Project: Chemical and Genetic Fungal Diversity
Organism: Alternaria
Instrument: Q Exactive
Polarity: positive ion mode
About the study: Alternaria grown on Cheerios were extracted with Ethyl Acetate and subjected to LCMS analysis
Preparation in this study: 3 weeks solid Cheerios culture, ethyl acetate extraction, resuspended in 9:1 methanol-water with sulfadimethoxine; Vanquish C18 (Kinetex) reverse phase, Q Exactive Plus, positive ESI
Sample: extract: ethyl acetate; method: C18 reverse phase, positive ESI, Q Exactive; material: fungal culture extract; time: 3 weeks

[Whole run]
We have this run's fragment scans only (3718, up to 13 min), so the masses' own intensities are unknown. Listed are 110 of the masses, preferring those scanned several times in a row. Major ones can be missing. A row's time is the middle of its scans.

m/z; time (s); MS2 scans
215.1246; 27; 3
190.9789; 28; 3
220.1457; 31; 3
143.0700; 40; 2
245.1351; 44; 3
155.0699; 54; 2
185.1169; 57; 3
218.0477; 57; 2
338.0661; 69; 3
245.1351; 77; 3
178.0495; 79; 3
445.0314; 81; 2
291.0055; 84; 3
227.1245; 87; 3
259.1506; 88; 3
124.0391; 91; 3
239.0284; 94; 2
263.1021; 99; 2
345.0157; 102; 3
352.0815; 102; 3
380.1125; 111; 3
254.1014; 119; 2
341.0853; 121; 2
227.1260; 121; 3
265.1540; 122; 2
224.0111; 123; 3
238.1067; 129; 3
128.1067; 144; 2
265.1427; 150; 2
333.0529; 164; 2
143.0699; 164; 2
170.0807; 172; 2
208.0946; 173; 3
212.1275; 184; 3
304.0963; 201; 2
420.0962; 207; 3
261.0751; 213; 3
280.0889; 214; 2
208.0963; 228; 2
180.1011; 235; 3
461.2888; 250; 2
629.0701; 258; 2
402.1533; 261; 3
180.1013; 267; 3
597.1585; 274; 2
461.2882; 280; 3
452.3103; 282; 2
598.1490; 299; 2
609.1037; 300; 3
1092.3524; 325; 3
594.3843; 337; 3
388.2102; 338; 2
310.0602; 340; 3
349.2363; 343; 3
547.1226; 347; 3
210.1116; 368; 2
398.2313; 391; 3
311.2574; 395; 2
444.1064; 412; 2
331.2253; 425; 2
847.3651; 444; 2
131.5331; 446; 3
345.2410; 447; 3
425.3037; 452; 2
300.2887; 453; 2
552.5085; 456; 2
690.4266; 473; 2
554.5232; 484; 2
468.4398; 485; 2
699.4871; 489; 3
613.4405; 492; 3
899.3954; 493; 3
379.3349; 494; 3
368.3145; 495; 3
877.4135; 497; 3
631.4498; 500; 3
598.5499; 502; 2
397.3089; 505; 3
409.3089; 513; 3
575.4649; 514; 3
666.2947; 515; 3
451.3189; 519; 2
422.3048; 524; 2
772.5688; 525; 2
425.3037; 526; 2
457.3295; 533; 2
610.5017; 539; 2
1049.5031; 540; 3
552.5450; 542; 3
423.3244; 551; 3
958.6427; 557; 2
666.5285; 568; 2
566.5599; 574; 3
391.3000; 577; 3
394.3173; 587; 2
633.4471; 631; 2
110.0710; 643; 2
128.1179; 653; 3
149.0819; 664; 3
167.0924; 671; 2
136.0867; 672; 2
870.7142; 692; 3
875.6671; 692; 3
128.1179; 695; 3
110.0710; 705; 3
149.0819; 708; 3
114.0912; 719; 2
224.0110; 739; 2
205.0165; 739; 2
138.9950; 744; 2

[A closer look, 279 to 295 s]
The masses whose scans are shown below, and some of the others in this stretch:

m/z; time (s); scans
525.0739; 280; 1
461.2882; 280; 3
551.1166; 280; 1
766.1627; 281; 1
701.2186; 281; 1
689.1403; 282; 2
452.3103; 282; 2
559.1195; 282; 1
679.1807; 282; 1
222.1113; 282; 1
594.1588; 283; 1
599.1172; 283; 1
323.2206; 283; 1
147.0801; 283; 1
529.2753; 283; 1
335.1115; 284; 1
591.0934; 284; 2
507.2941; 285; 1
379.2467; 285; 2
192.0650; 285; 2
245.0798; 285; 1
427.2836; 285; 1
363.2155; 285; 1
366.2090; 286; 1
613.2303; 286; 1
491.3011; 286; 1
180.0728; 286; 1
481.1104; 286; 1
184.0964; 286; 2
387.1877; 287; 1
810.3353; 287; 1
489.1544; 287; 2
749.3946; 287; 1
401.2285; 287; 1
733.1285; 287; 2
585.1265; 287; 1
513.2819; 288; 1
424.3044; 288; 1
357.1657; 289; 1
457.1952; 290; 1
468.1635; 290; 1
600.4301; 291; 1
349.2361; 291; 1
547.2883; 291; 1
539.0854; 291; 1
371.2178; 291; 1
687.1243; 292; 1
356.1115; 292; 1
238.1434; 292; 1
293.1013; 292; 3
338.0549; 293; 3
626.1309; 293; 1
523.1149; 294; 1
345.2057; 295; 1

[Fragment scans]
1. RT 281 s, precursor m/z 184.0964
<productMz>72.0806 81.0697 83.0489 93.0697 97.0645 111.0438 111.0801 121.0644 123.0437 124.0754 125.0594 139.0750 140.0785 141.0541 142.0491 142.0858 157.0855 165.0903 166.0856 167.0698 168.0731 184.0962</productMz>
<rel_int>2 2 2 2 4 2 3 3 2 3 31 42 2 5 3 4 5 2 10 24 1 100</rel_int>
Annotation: Ion C9H14NO3+, likely [M+H]+ of C9H13NO3; structure open.
Candidates for C9H13NO3 [M+H]+, with the chance of each: 15% 3-Aipta, CC(=O)C1=C(O)C(C(C)C)NC1=O | 85% something else
Fragment ions: 72.0806: C4H10N+ | 81.0697: C6H9+ | 83.0489: C5H7O+ | 93.0697: C7H9+ (loss of C2H5NO3) | 97.0645: C6H9O+ (loss of C3H5NO2) | 111.0801: C7H11O+ (loss of C2H3NO2) | 121.0644: C8H9O+ (loss of CH5NO2) | 123.0437: C7H7O2+ (loss of C2H7NO) | 124.0754: C7H10NO+ (loss of C2H4O2) | 125.0594: C7H9O2+ (loss of C2H5NO) | 139.0750: C8H11O2+ (loss of CH3NO) | 141.0541: C7H9O3+ (loss of C2H5N) | 142.0491: C6H8NO3+ (loss of C3H6) | 142.0858: C7H12NO2+ (loss of C2H2O) | 157.0855: C8H13O3+ (loss of HCN) | 166.0856: C9H12NO2+ (loss of H2O) | 167.0698: C9H11O3+ (loss of NH3) | 184.0962: precursor

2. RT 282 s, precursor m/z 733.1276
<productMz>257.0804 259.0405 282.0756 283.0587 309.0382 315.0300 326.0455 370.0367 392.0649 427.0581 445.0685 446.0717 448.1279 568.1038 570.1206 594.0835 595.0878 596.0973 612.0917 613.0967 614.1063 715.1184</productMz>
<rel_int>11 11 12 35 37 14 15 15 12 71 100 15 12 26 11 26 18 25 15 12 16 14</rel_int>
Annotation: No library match. Candidate ion formulas, none certain: C26H29N4O21+, score 0.12. Precursor loses H2O to 715.1184.

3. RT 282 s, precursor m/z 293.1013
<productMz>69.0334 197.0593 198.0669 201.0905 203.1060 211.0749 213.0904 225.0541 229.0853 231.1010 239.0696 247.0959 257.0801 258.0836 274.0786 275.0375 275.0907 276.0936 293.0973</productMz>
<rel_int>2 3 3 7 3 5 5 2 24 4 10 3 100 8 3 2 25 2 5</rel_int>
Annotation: C15H16O6, seen as [M+H]+. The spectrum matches Altenuene, c1(O)cc(OC)cc2c1C(=O)OC1(C)CC(O)C(O)C=C21 (MSI level 2).
Fragment ions: 197.0593: C13H9O2+ | 201.0905: C13H13O2+ (loss of C2H4O4) | 203.1060: C13H15O2+ (loss of C2H2O4) | 211.0749: C14H11O2+ | 213.0904: C14H13O2+ (loss of CH4O4) | 225.0541: C14H9O3+ | 229.0853: C14H13O3+ (loss of CH2O2 + H2O) | 231.1010: C14H15O3+ (loss of CH2O3) | 239.0696: C15H11O3+ (loss of 3 H2O) | 247.0959: C14H15O4+ (loss of CH2O2) | 257.0801: C15H13O4+ (loss of 2 H2O) | 275.0907: C15H15O5+ (loss of H2O)

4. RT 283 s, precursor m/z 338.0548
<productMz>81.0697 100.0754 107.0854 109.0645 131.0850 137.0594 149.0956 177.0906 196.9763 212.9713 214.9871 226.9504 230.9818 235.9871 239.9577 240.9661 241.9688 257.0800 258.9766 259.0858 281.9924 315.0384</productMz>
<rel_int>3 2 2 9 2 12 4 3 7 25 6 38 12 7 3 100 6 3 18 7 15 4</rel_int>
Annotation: Likely inorganic or metal-containing ion. A better scan would help confirm this.

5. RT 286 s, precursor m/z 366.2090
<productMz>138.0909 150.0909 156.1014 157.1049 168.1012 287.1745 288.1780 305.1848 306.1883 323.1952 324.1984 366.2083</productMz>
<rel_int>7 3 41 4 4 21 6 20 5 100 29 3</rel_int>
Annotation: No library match. No confident formula. Low-mass fragments fit 156.1014 C8H14NO2+, 138.0909 C8H12NO+.

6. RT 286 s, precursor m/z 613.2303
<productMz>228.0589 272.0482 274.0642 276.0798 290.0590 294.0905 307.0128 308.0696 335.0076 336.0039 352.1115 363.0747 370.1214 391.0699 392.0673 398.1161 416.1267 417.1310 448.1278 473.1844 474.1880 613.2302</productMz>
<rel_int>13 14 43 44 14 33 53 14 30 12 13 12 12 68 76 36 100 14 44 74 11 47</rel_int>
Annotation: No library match. Candidate ion formulas, none certain: C30H37N4O8S+, score 0.09.

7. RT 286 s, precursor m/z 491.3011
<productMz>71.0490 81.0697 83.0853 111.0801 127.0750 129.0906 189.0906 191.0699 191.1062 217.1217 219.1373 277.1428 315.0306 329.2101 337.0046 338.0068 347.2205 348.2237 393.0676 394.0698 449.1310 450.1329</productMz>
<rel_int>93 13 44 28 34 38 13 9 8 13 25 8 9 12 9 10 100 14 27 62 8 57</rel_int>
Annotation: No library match. No confident formula. Low-mass fragments fit 129.0906 C7H13O2+, 127.0750 C7H11O2+, 111.0801 C7H11O+, 83.0853 C6H11+, 81.0697 C6H9+, 71.0490 C4H7O+.

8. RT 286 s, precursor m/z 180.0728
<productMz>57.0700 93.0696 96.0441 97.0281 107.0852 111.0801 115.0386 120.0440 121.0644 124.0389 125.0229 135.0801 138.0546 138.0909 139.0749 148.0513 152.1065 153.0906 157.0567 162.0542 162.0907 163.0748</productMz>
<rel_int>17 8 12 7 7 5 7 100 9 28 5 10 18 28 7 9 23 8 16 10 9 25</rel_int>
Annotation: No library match. No confident formula. Low-mass fragments fit 107.0852 C8H11+, 97.0281 C5H5O2+, 96.0441 C5H6NO+, 57.0700 C4H9+.

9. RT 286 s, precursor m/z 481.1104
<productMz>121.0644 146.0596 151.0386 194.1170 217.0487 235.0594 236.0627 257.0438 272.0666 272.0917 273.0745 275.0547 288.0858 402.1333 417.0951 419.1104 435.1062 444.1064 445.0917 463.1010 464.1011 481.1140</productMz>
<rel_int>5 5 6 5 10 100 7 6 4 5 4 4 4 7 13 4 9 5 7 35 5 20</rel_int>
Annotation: Ion C25H21O10+, likely [M+H]+ of C25H20O10; structure open.
Fragment ions: 121.0644: C8H9O+ | 151.0386: C8H7O3+ | 217.0487: C12H9O4+ | 235.0594: C12H11O5+ | 257.0438: C14H9O5+ | 273.0745: C15H13O5+ | 275.0547: C14H11O6+ | 417.0951: C24H17O7+ (loss of CH2O2 + H2O) | 419.1104: C24H19O7+ (loss of CH2O3) | 435.1062: C24H19O8+ (loss of CH2O2) | 445.0917: C25H17O8+ (loss of 2 H2O) | 463.1010: C25H19O9+ (loss of H2O) | 481.1140: precursor

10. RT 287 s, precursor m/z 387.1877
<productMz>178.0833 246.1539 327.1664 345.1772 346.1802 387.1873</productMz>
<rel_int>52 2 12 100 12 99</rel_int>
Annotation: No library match. Candidate ion formulas, none certain: C19H28N2NaO5+, score 0.09. Precursor loses C2H2O to 345.1772, C2H4O2 to 327.1664.

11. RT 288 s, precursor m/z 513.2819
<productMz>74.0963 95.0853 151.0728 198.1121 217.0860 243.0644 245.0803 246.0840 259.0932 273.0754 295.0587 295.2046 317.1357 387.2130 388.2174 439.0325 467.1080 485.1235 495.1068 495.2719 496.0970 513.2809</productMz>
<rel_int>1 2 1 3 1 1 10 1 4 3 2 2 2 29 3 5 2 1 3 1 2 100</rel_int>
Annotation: Ion C28H42NaO7+, likely [M+Na]+ of C28H42O7; structure open. A better scan would help confirm this.
Fragment ions: 95.0853: C7H11+ | 151.0728: C7H12NaO2+ | 243.0644: C14H11O4+ | 245.0803: C14H13O4+ | 259.0932: C13H16NaO4+ | 273.0754: C15H13O5+ | 295.2046: C21H27O+ | 317.1357: C16H22NaO5+ | 387.2130: C21H32NaO5+ | 495.2719: C28H40NaO6+ (loss of H2O) | 513.2809: precursor

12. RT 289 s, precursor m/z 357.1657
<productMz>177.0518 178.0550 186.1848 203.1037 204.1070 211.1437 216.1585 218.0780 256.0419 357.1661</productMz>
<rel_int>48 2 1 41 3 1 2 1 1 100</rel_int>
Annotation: Ion C19H26NaO5+, likely [M+Na]+ of C19H26O5; structure open.
Fragment ions: 177.0518: C8H10NaO3+ | 203.1037: C11H16NaO2+ | 357.1661: precursor

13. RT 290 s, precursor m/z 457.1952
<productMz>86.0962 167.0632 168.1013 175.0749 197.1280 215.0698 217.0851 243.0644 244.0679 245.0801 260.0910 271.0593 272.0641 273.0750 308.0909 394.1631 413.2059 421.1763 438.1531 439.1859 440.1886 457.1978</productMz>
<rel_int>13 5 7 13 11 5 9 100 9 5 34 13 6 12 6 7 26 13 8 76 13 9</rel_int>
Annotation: Best ion formula, uncertain: C24H29N2O7+.
Fragment ions: 86.0962: C5H12N+ | 168.1013: C9H14NO2+ | 175.0749: C11H11O2+ | 197.1280: C10H17N2O2+ | 215.0698: C13H11O3+ | 217.0851: C13H13O3+ | 243.0644: C14H11O4+ | 245.0801: C14H13O4+ | 260.0910: C14H14NO4+ | 271.0593: C15H11O5+ | 273.0750: C15H13O5+ | 308.0909: C18H14NO4+ | 394.1631: C23H24NO5+ (loss of CH5NO2) | 413.2059: C23H29N2O5+ (loss of CO2) | 439.1859: C24H27N2O6+ (loss of H2O) | 457.1978: precursor

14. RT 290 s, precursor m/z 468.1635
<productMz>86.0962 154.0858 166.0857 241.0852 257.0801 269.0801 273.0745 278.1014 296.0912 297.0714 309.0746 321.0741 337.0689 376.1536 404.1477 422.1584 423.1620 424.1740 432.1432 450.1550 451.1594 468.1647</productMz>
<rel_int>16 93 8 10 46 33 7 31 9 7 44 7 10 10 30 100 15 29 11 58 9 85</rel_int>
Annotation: Composition C25H26NO8+; not identified further.
Fragment ions: 86.0962: C5H12N+ | 154.0858: C8H12NO2+ | 166.0857: C9H12NO2+ | 241.0852: C15H13O3+ | 257.0801: C15H13O4+ | 269.0801: C16H13O4+ | 273.0745: C15H13O5+ | 278.1014: C14H16NO5+ | 296.0912: C17H14NO4+ | 309.0746: C18H13O5+ | 321.0741: C19H13O5+ | 337.0689: C19H13O6+ | 376.1536: C23H22NO4+ (loss of C2H4O4) | 404.1477: C24H22NO5+ (loss of CH2O2 + H2O) | 422.1584: C24H24NO6+ (loss of CH2O2) | 424.1740: C24H26NO6+ (loss of CO2) | 432.1432: C25H22NO6+ (loss of 2 H2O) | 450.1550: C25H24NO7+ (loss of H2O) | 468.1647: precursor

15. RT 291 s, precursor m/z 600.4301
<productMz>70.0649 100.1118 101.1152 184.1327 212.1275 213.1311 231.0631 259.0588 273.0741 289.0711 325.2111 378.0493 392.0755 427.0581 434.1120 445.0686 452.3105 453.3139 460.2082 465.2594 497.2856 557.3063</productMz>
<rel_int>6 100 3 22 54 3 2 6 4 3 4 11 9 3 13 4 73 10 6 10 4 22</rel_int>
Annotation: Ion C30H58N5O7+, likely [M+NH4]+ of C30H54N4O7; structure open.
Fragment ions: 70.0649: C4H8N+ | 100.1118: C6H14N+ | 184.1327: C10H18NO2+ | 212.1275: C11H18NO3+ | 259.0588: C14H11O5+ | 273.0741: C15H13O5+ | 452.3105: C24H42N3O5+

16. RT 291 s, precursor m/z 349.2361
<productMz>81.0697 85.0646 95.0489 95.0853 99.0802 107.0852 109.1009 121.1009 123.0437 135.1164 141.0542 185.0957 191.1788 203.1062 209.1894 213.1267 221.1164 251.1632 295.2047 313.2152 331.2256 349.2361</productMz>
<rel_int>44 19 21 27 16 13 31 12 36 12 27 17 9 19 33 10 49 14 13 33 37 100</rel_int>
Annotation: Ion C21H33O4+, likely [M+H]+ of C21H32O4; structure open.
Fragment ions: 81.0697: C6H9+ | 85.0646: C5H9O+ | 95.0489: C6H7O+ | 95.0853: C7H11+ | 99.0802: C6H11O+ | 107.0852: C8H11+ | 109.1009: C8H13+ | 121.1009: C9H13+ | 123.0437: C7H7O2+ | 135.1164: C10H15+ | 141.0542: C7H9O3+ | 185.0957: C13H13O+ | 191.1788: C14H23+ | 203.1062: C13H15O2+ | 209.1894: C14H25O+ | 221.1164: C13H17O3+ | 251.1632: C15H23O3+ (loss of C6H10O) | 295.2047: C21H27O+ (loss of 3 H2O) | 313.2152: C21H29O2+ (loss of 2 H2O) | 331.2256: C21H31O3+ (loss of H2O) | 349.2361: precursor

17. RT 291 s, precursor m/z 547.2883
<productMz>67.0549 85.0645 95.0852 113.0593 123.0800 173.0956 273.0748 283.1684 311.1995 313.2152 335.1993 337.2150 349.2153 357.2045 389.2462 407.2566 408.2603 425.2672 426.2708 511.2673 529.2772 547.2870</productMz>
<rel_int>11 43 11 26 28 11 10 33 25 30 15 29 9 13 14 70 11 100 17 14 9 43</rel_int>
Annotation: Best ion formula, uncertain: C30H43O9+.
Fragment ions: 67.0549: C5H7+ | 85.0645: C5H9O+ | 95.0852: C7H11+ | 113.0593: C6H9O2+ | 123.0800: C8H11O+ | 173.0956: C12H13O+ | 273.0748: C15H13O5+ | 283.1684: C19H23O2+ | 311.1995: C21H27O2+ | 313.2152: C21H29O2+ | 335.1993: C23H27O2+ | 337.2150: C23H29O2+ | 349.2153: C24H29O2+ | 357.2045: C22H29O4+ | 389.2462: C27H33O2+ | 407.2566: C27H35O3+ | 425.2672: C27H37O4+ | 511.2673: C30H39O7+ (loss of 2 H2O) | 529.2772: C30H41O8+ (loss of H2O) | 547.2870: precursor

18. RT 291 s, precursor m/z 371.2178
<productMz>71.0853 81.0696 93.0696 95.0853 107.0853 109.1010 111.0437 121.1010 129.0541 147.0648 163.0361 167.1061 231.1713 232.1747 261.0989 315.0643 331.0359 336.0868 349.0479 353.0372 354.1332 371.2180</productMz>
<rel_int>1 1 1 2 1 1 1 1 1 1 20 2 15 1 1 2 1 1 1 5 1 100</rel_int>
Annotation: Appears at about the same time as scan 16, and the two masses fit one molecule, C21H32O4, as [M+H]+ there and [M+Na]+ here. That would make the ion C21H32NaO4+.
Candidates for C21H32O4 [M+Na]+, with the chance of each: 4% ACTG toxin B, CC(C)=CCC=C(C)C1CCC(C)(O)C1CC1=C(O)CCC(O)C1=O | 4% CC(C)=CCCC(C)C1(O)CCC2(C)OC3=C(CC21)C(=O)C(O)CC3 | 4% Tricycloalternarene I, CC(C)=CCCC(C)(O)C1CCC2(C)OC3=C(CC12)C(=O)C(O)CC3 | 88% something else
Fragment ions: 81.0696: C6H9+ | 93.0696: C7H9+ | 95.0853: C7H11+ | 107.0853: C8H11+ | 109.1010: C8H13+ | 129.0541: C6H9O3+ | 147.0648: C6H11O4+ | 163.0361: C7H8NaO3+ | 167.1061: C10H15O2+ | 231.1713: C14H24NaO+ | 371.2180: precursor

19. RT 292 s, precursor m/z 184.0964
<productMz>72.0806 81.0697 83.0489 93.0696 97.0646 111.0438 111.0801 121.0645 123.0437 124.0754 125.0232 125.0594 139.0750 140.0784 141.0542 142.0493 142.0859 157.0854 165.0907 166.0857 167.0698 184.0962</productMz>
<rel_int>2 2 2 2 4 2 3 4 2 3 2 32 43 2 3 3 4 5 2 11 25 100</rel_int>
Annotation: Ion C9H14NO3+, likely [M+H]+ of C9H13NO3; structure open.
Candidates for C9H13NO3 [M+H]+, with the chance of each: 15% 3-Aipta, CC(=O)C1=C(O)C(C(C)C)NC1=O | 85% something else
Fragment ions: 72.0806: C4H10N+ | 81.0697: C6H9+ | 93.0696: C7H9+ (loss of C2H5NO3) | 97.0646: C6H9O+ (loss of C3H5NO2) | 111.0801: C7H11O+ (loss of C2H3NO2) | 121.0645: C8H9O+ (loss of CH5NO2) | 123.0437: C7H7O2+ (loss of C2H7NO) | 124.0754: C7H10NO+ (loss of C2H4O2) | 125.0594: C7H9O2+ (loss of C2H5NO) | 139.0750: C8H11O2+ (loss of CH3NO) | 141.0542: C7H9O3+ (loss of C2H5N) | 142.0493: C6H8NO3+ (loss of C3H6) | 142.0859: C7H12NO2+ (loss of C2H2O) | 157.0854: C8H13O3+ (loss of HCN) | 166.0857: C9H12NO2+ (loss of H2O) | 167.0698: C9H11O3+ (loss of NH3) | 184.0962: precursor

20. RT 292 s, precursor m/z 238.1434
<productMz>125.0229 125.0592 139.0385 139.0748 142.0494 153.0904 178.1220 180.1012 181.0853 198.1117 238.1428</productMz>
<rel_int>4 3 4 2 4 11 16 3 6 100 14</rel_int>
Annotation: Composition C13H20NO3+; not identified further.
Fragment ions: 125.0229: C6H5O3+ | 142.0494: C6H8NO3+ (loss of C7H12) | 153.0904: C9H13O2+ (loss of C4H7NO) | 178.1220: C11H16NO+ (loss of C2H4O2) | 181.0853: C10H13O3+ (loss of C3H7N) | 198.1117: C10H16NO3+ (loss of C3H4) | 238.1428: precursor

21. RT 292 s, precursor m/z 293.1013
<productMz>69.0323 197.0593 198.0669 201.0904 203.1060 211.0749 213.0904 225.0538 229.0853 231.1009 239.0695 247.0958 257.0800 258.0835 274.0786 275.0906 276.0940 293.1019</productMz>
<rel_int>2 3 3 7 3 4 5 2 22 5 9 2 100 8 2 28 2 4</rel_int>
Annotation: [M+H]+ of Altenuene (C15H16O6); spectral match. COc1cc(O)c2c(c1)C1=CC(O)C(O)CC1(C)OC2=O.
Fragment ions: 197.0593: C13H9O2+ | 201.0904: C13H13O2+ (loss of C2H4O4) | 203.1060: C13H15O2+ (loss of C2H2O4) | 211.0749: C14H11O2+ | 213.0904: C14H13O2+ (loss of CH4O4) | 225.0538: C14H9O3+ | 229.0853: C14H13O3+ (loss of CH2O2 + H2O) | 231.1009: C14H15O3+ (loss of CH2O3) | 239.0695: C15H11O3+ (loss of 3 H2O) | 247.0958: C14H15O4+ (loss of CH2O2) | 257.0800: C15H13O4+ (loss of 2 H2O) | 275.0906: C15H15O5+ (loss of H2O) | 293.1019: precursor

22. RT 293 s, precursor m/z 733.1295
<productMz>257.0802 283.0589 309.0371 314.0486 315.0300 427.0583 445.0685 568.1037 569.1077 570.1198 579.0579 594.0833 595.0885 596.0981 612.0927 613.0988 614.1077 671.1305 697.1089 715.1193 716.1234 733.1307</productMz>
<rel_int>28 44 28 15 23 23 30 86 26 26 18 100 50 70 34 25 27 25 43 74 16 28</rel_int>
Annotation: Ion C26H32ClF2N2O18+; neutral C26H31ClF2N2O18, RDBE 11; structure open.
Fragment ions: 257.0802: C15H13O4+ | 283.0589: C16H11O5+ | 568.1037: C21H27ClNO15+ | 579.0579: C22H20ClF2NO13+• | 595.0885: C23H24ClF2NO13+• | 613.0988: C23H26ClF2NO14+• | 614.1077: C23H27ClF2NO14+ | 671.1305: C24H32ClN2O18+ (loss of C2F2) | 697.1089: C26H28ClF2N2O16+ (loss of 2 H2O) | 715.1193: C26H30ClF2N2O17+ (loss of H2O) | 733.1307: precursor

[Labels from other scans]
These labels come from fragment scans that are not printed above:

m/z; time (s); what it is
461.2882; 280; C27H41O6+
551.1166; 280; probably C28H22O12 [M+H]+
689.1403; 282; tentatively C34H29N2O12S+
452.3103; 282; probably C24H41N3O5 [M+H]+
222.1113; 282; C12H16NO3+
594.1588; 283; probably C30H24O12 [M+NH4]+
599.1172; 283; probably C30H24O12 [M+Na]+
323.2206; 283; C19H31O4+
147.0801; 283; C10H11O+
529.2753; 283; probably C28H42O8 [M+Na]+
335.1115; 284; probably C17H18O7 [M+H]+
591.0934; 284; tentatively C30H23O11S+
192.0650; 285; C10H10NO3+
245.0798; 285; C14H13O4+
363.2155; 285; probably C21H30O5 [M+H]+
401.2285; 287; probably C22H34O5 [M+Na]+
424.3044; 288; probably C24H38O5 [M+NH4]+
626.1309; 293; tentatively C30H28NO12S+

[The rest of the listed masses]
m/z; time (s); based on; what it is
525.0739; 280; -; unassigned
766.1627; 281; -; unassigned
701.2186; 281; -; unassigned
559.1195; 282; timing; probably [M+H-H2O]+ of the molecule that gives 594.1588 (C30H24O12)
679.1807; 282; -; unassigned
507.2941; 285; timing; probably [M+H]+ of the molecule that gives 529.2753 (C28H42O8)
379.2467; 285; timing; probably [M+H]+ of the molecule that gives 401.2285 (C22H34O5)
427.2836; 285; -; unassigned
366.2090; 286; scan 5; unassigned
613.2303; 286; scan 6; unassigned
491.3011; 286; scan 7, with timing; probably [M+H]+ of the molecule that gives 513.2819 (C28H42O7)
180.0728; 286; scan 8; unassigned
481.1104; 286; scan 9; probably C25H20O10 [M+H]+
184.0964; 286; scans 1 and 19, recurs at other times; probably C9H13NO3 [M+H]+ (perhaps background, or a peak's tail)
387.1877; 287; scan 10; unassigned
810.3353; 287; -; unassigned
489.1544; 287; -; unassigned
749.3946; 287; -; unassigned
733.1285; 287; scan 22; C26H32ClF2N2O18+
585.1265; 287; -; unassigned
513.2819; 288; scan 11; probably C28H42O7 [M+Na]+
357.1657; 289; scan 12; probably C19H26O5 [M+Na]+
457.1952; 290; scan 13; tentatively C24H29N2O7+
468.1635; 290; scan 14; C25H26NO8+
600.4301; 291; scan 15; probably C30H54N4O7 [M+NH4]+
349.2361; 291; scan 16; probably C21H32O4 [M+H]+
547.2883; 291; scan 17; tentatively C30H43O9+
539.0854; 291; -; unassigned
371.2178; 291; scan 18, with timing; probably [M+Na]+ of the molecule that gives 349.2361 (C21H32O4)
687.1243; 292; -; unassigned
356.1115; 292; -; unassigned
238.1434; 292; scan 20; C13H20NO3+
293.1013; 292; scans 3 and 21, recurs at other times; putatively Altenuene, C15H16O6 [M+H]+ (perhaps background, or a peak's tail)
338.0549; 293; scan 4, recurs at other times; probably an inorganic or metal-containing ion (perhaps background, or a peak's tail)
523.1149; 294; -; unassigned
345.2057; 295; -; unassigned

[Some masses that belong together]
- At 283 s, 2 masses probably come from one molecule, C30H24O12: 594.1588 [M+NH4]+ and 559.1195 [M+H-H2O]+.
- At 283 s, 2 masses probably come from one molecule, C28H42O8: 529.2753 [M+Na]+ and 507.2941 [M+H]+.
- At 287 s, 2 masses probably come from one molecule, C22H34O5: 401.2285 [M+Na]+ and 379.2467 [M+H]+.
- At 288 s, 2 masses probably come from one molecule, C28H42O7: 513.2819 [M+Na]+ and 491.3011 [M+H]+.
- At 291 s, 2 masses probably come from one molecule, C21H32O4: 349.2361 [M+H]+ and 371.2178 [M+Na]+.